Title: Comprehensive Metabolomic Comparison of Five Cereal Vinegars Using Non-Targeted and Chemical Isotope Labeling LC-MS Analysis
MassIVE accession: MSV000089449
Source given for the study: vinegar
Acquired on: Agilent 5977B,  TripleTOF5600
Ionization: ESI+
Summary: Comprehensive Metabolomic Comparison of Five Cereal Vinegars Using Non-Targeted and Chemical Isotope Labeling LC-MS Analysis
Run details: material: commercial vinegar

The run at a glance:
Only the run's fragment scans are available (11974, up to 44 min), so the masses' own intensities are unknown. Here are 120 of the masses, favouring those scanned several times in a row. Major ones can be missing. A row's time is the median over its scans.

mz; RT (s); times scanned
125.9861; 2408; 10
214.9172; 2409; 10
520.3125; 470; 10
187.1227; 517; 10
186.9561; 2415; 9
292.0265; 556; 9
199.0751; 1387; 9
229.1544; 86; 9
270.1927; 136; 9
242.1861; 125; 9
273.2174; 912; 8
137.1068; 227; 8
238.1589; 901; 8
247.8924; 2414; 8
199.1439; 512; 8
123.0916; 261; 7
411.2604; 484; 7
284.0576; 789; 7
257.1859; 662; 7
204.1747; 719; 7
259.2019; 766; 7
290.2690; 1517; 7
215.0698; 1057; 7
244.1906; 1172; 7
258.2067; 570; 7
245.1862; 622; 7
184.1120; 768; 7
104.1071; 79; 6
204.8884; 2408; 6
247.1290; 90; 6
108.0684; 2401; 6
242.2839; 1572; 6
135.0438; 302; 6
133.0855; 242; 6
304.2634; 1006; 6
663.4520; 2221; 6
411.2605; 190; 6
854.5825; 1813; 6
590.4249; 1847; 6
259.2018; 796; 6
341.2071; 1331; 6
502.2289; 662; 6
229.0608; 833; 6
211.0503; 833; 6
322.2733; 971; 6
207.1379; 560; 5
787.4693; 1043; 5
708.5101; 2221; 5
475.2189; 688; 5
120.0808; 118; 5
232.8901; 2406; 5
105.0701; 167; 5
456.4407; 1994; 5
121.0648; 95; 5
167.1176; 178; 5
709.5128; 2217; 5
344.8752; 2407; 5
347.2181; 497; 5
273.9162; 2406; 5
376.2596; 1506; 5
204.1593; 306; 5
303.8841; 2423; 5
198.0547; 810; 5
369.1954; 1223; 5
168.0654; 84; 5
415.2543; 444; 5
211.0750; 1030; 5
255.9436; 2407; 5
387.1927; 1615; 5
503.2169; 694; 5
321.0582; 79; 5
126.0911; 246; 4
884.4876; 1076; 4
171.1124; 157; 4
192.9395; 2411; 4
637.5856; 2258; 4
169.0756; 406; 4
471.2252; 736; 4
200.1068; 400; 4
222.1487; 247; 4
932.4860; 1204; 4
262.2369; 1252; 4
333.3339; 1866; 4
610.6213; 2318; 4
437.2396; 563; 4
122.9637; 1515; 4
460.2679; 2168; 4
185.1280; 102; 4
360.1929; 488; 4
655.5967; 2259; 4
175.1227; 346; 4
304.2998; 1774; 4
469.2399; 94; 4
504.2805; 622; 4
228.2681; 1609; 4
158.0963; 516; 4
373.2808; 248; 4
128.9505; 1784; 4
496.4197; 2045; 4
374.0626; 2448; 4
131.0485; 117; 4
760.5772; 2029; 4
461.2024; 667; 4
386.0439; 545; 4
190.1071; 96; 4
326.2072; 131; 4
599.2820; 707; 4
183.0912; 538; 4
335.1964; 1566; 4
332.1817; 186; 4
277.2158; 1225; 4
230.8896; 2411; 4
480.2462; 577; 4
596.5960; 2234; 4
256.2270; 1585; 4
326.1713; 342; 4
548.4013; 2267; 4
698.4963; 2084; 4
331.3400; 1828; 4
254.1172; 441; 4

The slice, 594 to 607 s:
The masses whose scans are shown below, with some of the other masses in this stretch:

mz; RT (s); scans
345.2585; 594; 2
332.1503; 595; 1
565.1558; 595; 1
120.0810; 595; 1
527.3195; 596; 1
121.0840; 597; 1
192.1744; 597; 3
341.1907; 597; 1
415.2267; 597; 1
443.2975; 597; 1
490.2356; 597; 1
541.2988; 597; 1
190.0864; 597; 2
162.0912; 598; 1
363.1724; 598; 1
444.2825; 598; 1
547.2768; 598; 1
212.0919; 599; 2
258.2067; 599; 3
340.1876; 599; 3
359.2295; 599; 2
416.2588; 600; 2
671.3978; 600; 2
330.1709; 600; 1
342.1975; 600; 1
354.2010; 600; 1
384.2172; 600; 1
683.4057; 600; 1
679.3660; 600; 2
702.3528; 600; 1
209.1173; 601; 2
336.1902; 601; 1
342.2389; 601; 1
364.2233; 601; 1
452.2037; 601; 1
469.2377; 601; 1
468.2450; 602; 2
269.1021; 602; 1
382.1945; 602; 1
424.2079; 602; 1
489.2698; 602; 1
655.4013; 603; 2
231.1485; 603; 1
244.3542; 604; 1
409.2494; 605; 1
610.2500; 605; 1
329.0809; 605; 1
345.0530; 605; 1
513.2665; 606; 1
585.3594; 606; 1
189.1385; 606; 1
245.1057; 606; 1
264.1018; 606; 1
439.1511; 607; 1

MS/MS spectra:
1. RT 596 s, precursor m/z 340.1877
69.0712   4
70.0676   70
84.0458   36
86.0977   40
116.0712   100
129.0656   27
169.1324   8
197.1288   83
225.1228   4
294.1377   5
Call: Ion formula probably C16H26N3O5+. This spectrum alone may not be enough to confirm it.
Assigned peaks: 116.0712 C5H10NO2+ | 129.0656 C5H9N2O2+ | 197.1288 C10H17N2O2+ | 225.1228 C11H17N2O3+

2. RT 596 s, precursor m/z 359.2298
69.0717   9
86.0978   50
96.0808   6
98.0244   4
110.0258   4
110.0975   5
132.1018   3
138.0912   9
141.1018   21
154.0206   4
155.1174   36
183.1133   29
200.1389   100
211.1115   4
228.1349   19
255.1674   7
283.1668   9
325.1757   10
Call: [M+H]+ of C16H30N4O5; a weak lead is Asn-Leu-Ile, CCC(C)C(NC(=O)C(CC(C)C)NC(=O)C(N)CC(N)=O)C(=O)O or something close to it. Likely class: Polypeptides.
Assigned peaks: 96.0808 C6H10N+ | 98.0244 C4H4NO2+ | 110.0975 C7H12N+ | 138.0912 C8H12NO+ | 141.1018 C7H13N2O+ | 155.1174 C8H15N2O+ | 183.1133 C9H15N2O2+ | 200.1389 C9H18N3O2+ | 228.1349 C10H18N3O3+ | 255.1674 C8H23N4O5+ | 283.1668 C14H23N2O4+ (loss of C2H8N2O)

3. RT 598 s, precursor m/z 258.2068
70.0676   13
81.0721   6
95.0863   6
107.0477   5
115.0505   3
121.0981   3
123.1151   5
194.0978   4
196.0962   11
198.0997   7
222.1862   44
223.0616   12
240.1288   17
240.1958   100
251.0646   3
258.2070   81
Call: C14H28NO3+; most likely C14H27NO3 as [M+H]+. No structure assigned. This scan alone may not settle the call.
Assigned peaks: 95.0863 C7H11+ | 222.1862 C14H24NO+ (loss of 2 H2O) | 240.1958 C14H26NO2+ (loss of H2O) | 258.2070 C14H28NO3+ precursor

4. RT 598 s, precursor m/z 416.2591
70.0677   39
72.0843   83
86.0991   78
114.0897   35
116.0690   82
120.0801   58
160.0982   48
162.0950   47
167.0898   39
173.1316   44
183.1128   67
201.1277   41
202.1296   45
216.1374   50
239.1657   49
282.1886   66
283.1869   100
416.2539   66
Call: C19H35N4O6+; most likely C19H34N4O6 as [M+H]+. No structure assigned. What was isolated is the M+1 isotope of that ion.

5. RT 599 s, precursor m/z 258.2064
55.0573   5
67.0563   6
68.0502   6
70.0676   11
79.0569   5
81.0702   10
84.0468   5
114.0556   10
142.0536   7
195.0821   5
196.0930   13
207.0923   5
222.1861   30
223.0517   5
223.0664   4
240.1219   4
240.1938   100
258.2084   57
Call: C14H28NO3+; most likely C14H27NO3 as [M+H]+. No structure assigned.

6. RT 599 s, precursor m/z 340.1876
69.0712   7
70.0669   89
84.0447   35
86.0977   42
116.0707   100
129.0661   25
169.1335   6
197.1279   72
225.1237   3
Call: C16H26N3O5+; most likely C16H25N3O5 as [M+H]+. No structure assigned.
Assigned peaks: 84.0447 C4H6NO+ | 116.0707 C5H10NO2+ | 129.0661 C5H9N2O2+ | 169.1335 C9H17N2O+ | 197.1279 C10H17N2O2+
Ranked candidates for C16H25N3O5 [M+H]+: CCC(C)C(NC(=O)C1CCC(=O)N1)C(=O)N1CCCC1C(=O)O 0.53 | CC(C)CC(NC(=O)C1CCC(=O)N1)C(=O)N1CCCC1C(=O)O 0.11 | other 0.36

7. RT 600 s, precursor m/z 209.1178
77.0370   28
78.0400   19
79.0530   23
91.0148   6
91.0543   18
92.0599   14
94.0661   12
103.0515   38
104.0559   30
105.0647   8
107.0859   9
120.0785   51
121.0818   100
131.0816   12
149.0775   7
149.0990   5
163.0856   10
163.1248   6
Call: Ion formula probably C12H17O3+. Some main peaks are unassigned, so the spectrum may be mixed.

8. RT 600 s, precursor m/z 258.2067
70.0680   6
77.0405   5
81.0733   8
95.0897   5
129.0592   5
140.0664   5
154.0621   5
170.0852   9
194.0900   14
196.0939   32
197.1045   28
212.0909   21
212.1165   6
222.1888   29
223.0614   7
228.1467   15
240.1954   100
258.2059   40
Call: C14H28NO3+; most likely C14H27NO3 as [M+H]+. No structure assigned.

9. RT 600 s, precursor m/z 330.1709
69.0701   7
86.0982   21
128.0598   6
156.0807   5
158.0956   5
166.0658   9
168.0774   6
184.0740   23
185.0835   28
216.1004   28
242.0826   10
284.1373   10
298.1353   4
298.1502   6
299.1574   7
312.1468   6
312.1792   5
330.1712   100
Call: Small ions: 156.0807 C11H10N+, 69.0701 C5H9+.

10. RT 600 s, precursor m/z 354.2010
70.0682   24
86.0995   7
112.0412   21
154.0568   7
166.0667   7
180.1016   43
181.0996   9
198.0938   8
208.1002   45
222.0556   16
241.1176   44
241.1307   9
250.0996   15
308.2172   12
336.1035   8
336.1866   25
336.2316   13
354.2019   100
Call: Ion formula C15H29N3NaO5+; adduct and structure open. Another ion of the same compound would help confirm this.

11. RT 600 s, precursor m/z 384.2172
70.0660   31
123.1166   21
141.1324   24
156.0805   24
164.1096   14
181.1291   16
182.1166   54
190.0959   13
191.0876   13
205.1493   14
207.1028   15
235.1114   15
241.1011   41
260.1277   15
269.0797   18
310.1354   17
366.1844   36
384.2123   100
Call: Small ions: 156.0805 C11H10N+, 123.1166 C9H15+, 70.0660 C4H8N+. Possible markers: 70.0660 (proline immonium).

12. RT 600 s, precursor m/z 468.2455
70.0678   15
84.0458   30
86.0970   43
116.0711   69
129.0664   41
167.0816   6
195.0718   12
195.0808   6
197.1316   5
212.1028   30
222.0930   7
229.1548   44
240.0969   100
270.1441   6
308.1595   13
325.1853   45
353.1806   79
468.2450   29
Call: C21H34N5O7+; most likely C21H33N5O7 as [M+H]+. No structure assigned. Likely class: Polypeptides.
Assigned peaks: 86.0970 C5H12N+ | 116.0711 C5H10NO2+ | 129.0664 C5H9N2O2+ | 167.0816 C8H11N2O2+ | 195.0718 C4H11N4O5+ | 195.0808 C14H11O+ | 197.1316 C15H17+ | 212.1028 C9H14N3O3+ | 222.0930 C15H12NO+ | 229.1548 C11H21N2O3+ | 240.0969 C10H14N3O4+ | 270.1441 C12H20N3O4+ | 308.1595 C15H22N3O4+ | 353.1806 C16H25N4O5+ | 468.2450 C21H34N5O7+ precursor
Ranked candidates for C21H33N5O7 [M+H]+: CCC(C)C(NC(=O)C(CCC(N)=O)NC(=O)C1CCC(=O)N1)C(=O)N1CCCC1C(=O)O (in silico) 0.19 | other 0.81

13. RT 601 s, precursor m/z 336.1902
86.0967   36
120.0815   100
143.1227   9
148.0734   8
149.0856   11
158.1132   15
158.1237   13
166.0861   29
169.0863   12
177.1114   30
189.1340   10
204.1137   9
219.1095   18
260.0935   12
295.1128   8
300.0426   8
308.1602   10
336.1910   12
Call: Ion formula probably C17H26N3O4+. This spectrum alone may not be enough to confirm it.
Assigned peaks: 86.0967 C5H12N+ | 120.0815 C8H10N+ | 166.0861 C9H12NO2+ | 169.0863 C9H13O3+ | 204.1137 C11H14N3O+ | 308.1602 C15H22N3O4+ (loss of C2H4) | 336.1910 C17H26N3O4+ precursor

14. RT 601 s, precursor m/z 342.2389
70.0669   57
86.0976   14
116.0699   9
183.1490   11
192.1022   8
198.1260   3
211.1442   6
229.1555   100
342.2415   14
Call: C17H32N3O4+; most likely C17H31N3O4 as [M+H]+. No structure assigned. Likely class: Carboxylic acids and derivatives.
Assigned peaks: 86.0976 C5H12N+ | 116.0699 C5H10NO2+ | 183.1490 C10H19N2O+ | 211.1442 C11H19N2O2+ | 229.1555 C11H21N2O3+ | 342.2415 C17H32N3O4+ precursor
Ranked candidates for C17H31N3O4 [M+H]+: diprotin A, CCC(C)C(N)C(=O)N1CCCC1C(=O)NC(C(=O)O)C(C)CC 0.13 | Ile-Leu-Pro, CCC(C)C(N)C(=O)NC(CC(C)C)C(=O)N1CCCC1C(=O)O 0.05 | Ile-Ile-Pro, CCC(C)C(N)C(=O)NC(C(=O)N1CCCC1C(=O)O)C(C)CC 0.04 | other 0.78

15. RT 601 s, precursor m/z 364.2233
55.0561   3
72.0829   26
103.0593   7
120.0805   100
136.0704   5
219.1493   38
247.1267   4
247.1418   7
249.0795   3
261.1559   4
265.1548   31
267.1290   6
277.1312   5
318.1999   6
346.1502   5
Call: Small ions: 120.0805 C8H10N+. Possible markers: 120.0805 (phenylalanine immonium). Formula candidates: C19H30N3O4+ 0.10.

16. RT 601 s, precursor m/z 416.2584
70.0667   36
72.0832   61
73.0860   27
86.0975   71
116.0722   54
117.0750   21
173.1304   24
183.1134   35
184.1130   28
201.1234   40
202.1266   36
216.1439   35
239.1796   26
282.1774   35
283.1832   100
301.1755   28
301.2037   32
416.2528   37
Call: Ion formula probably C19H35N4O6+. What was isolated is the M+1 isotope of that ion.

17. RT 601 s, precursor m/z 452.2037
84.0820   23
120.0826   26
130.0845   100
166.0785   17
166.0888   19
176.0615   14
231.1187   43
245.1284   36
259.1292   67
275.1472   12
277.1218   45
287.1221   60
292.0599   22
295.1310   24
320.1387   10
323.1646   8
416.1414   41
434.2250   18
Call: Ion formula probably C21H30N3O8+. Another ion of the same compound would help confirm this.
Assigned peaks: 84.0820 C5H10N+ | 166.0785 C13H10+• | 176.0615 C14H8+• | 231.1187 C18H15+ | 245.1284 C14H17N2O2+ | 259.1292 C11H19N2O5+ | 277.1218 C19H17O2+ | 292.0599 C14H12O7+• | 295.1310 C14H19N2O5+ | 320.1387 C19H18N3O2+

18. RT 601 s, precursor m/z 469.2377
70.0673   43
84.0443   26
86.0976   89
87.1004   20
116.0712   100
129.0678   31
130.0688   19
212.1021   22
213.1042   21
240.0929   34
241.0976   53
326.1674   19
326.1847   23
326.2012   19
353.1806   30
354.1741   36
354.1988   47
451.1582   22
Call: Small ions: 116.0712 C5H10NO2+, 86.0976 C5H12N+, 84.0443 C4H6NO+. Possible markers: 86.0976 (leucine or isoleucine immonium), 84.0443 (glutamate or glutamine fragment).

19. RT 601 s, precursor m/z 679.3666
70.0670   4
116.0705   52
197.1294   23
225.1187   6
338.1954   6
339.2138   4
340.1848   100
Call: Elutes with scan 6, and together they fit one molecule, C16H25N3O5, as [M+H]+ there and [2M+H]+ here. So this ion is probably C32H51N6O10+.
Assigned peaks: 116.0705 C5H10NO2+ | 197.1294 C10H17N2O2+ | 225.1187 C6H17N4O5+

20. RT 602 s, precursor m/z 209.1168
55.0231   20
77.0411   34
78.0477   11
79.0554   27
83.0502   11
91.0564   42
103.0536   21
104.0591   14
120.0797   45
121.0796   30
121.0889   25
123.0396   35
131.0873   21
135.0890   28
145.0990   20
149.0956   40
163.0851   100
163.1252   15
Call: Losses from the precursor: C2H4O2 to 149.0956. Small ions: 83.0502 C5H7O+, 79.0554 C6H7+.

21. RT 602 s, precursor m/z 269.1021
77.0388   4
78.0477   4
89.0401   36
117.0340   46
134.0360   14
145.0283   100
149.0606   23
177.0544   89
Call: [M+H]+ of C13H16O6; a weak lead is 1-feruloyl-glycerol, COc1cc(C=CC(=O)OCC(O)CO)ccc1O or something close to it.
Assigned peaks: 117.0340 C8H5O+ | 134.0360 C8H6O2+• | 145.0283 C9H5O2+ | 149.0606 C9H9O2+ | 177.0544 C10H9O3+ (loss of C3H8O3)
Ranked candidates for C13H16O6 [M+H]+: 1-feruloyl-glycerol, COc1cc(C=CC(=O)OCC(O)CO)ccc1O 0.42 | other 0.58

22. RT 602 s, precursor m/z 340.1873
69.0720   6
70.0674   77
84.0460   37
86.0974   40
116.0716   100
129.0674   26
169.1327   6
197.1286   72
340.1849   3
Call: C16H26N3O5+; most likely C16H25N3O5 as [M+H]+. No structure assigned.
Assigned peaks: 86.0974 C5H12N+ | 116.0716 C5H10NO2+ | 169.1327 C9H17N2O+ | 197.1286 C10H17N2O2+ | 340.1849 C16H26N3O5+ precursor
Ranked candidates for C16H25N3O5 [M+H]+: CCC(C)C(NC(=O)C1CCC(=O)N1)C(=O)N1CCCC1C(=O)O 0.53 | CC(C)CC(NC(=O)C1CCC(=O)N1)C(=O)N1CCCC1C(=O)O 0.11 | other 0.36

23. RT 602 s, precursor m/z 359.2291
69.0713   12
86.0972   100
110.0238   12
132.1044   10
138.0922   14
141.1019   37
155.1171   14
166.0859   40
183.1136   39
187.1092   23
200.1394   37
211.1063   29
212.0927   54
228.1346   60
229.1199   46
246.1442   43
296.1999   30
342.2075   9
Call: [M+H]+ of C16H30N4O5; a weak lead is Leu-Asn-Ile, CCC(C)C(NC(=O)C(CC(N)=O)NC(=O)C(N)CC(C)C)C(=O)O or something close to it.
Assigned peaks: 86.0972 C5H12N+ | 110.0238 C5H4NO2+ | 138.0922 C8H12NO+ | 141.1019 C7H13N2O+ | 155.1171 C8H15N2O+ | 166.0859 C9H12NO2+ | 183.1136 C9H15N2O2+ | 187.1092 C8H15N2O3+ | 200.1394 C9H18N3O2+ | 212.0927 C10H14NO4+ | 228.1346 C10H18N3O3+ | 229.1199 C10H17N2O4+ | 246.1442 C10H20N3O4+
Ranked candidates for C16H30N4O5 [M+H]+: Leu-Asn-Ile, CCC(C)C(NC(=O)C(CC(N)=O)NC(=O)C(N)CC(C)C)C(=O)O 0.17 | Ile-Asn-Ile, CCC(C)C(N)C(=O)NC(CC(N)=O)C(=O)NC(C(=O)O)C(C)CC 0.12 | Ile-Asn-Leu, CCC(C)C(N)C(=O)NC(CC(N)=O)C(=O)NC(CC(C)C)C(=O)O 0.07 | Leu-Asn-Leu, CC(C)CC(N)C(=O)NC(CC(N)=O)C(=O)NC(CC(C)C)C(=O)O 0.06 | other 0.58

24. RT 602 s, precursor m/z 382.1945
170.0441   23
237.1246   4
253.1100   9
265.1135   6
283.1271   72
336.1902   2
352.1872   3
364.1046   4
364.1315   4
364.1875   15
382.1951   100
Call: C16H29N3NaO6+; most likely C16H29N3O6 as [M+Na]+. No structure assigned.
Assigned peaks: 170.0441 C7H8NO4+ | 283.1271 C11H20N2NaO5+ (loss of C5H9NO) | 352.1872 C15H27N3NaO5+ (loss of CH2O) | 364.1875 C16H27N3NaO5+ (loss of H2O) | 382.1951 C16H29N3NaO6+ precursor

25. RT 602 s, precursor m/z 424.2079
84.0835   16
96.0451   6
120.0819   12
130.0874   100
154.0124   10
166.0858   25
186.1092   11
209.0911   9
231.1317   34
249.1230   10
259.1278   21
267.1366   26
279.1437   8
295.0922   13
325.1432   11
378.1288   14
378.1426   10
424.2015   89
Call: Small ions: 130.0874 C6H12NO2+, 120.0819 C8H10N+, 96.0451 C5H6NO+.

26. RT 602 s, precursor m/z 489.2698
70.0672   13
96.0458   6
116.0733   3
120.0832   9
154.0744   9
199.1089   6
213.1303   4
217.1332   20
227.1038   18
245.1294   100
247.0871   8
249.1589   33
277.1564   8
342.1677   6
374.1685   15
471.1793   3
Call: Ion formula probably C25H37N4O6+.
Assigned peaks: 199.1089 C9H15N2O3+ | 217.1332 C13H17N2O+ | 227.1038 C10H15N2O4+ | 245.1294 C14H17N2O2+ | 247.0871 C16H11N2O+ | 249.1589 C14H21N2O2+ | 277.1564 C15H21N2O3+ | 342.1677 C15H24N3O6+
Ranked candidates for C25H36N4O6 [M+H]+: CC(C)C(NC(=O)C(O)C(N)Cc1ccccc1)C(=O)N1CCCC1C(=O)N1CCCC1C(=O)O 0.10 | CCC(C)C(NC(=O)C(Cc1ccccc1)NC(=O)C1CCCN1C(=O)C1CC(O)CN1)C(=O)O (in silico) 0.08 | other 0.82

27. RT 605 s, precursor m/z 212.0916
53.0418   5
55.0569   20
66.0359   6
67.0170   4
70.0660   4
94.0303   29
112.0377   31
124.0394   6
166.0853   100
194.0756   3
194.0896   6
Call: Ion formula probably C10H14NO4+. This spectrum alone may not be enough to confirm it.

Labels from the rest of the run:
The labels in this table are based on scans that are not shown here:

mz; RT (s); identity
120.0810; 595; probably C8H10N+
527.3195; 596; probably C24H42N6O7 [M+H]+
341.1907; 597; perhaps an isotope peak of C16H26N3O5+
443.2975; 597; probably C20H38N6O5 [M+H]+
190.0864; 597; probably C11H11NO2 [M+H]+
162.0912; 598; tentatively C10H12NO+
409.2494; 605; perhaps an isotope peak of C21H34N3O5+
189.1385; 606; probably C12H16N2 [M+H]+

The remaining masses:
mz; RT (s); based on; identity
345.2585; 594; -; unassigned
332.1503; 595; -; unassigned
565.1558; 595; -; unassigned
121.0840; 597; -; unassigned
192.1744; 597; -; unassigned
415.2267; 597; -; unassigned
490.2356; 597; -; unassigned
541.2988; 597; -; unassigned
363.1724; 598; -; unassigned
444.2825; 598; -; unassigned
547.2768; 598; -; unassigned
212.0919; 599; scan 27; tentatively C10H14NO4+
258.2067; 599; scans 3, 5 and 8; probably C14H27NO3 [M+H]+
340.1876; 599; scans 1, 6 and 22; probably C16H25N3O5 [M+H]+
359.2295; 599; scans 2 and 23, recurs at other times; tentatively Asn-Leu-Ile or an isomer, C16H30N4O5 [M+H]+ (perhaps background, or a peak's tail)
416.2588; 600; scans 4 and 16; perhaps an isotope peak of C19H35N4O6+
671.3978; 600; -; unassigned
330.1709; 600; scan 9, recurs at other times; unassigned (perhaps background, or a peak's tail)
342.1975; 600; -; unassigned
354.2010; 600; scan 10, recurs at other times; probably C15H29N3NaO5+ (perhaps background, or a peak's tail)
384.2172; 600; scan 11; unassigned
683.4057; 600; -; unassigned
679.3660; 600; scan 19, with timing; probably [2M+H]+ of the molecule that gives 340.1876 (C16H25N3O5)
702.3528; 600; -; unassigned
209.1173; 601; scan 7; tentatively C12H17O3+ (the spectrum may be mixed)
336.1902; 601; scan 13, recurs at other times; tentatively C17H26N3O4+ (perhaps background, or a peak's tail)
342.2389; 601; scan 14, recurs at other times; probably C17H31N3O4 [M+H]+ (perhaps background, or a peak's tail)
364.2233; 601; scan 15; unassigned
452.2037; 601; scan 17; tentatively C21H30N3O8+
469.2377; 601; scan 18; unassigned
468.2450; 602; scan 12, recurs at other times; probably C21H33N5O7 [M+H]+ (perhaps background, or a peak's tail)
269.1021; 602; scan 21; tentatively 1-feruloyl-glycerol or an isomer, C13H16O6 [M+H]+
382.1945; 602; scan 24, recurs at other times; probably C16H29N3O6 [M+Na]+ (perhaps background, or a peak's tail)
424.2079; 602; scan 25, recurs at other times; unassigned (perhaps background, or a peak's tail)
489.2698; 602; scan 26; tentatively C25H37N4O6+
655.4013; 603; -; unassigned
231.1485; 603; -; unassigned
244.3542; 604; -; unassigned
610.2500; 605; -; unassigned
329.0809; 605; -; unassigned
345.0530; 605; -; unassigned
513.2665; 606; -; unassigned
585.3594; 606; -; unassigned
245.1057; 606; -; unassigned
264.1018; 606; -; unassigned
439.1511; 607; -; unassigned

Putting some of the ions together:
- At 599 s, 2 masses probably come from one molecule, C16H25N3O5: 340.1876 [M+H]+ and 679.3660 [2M+H]+.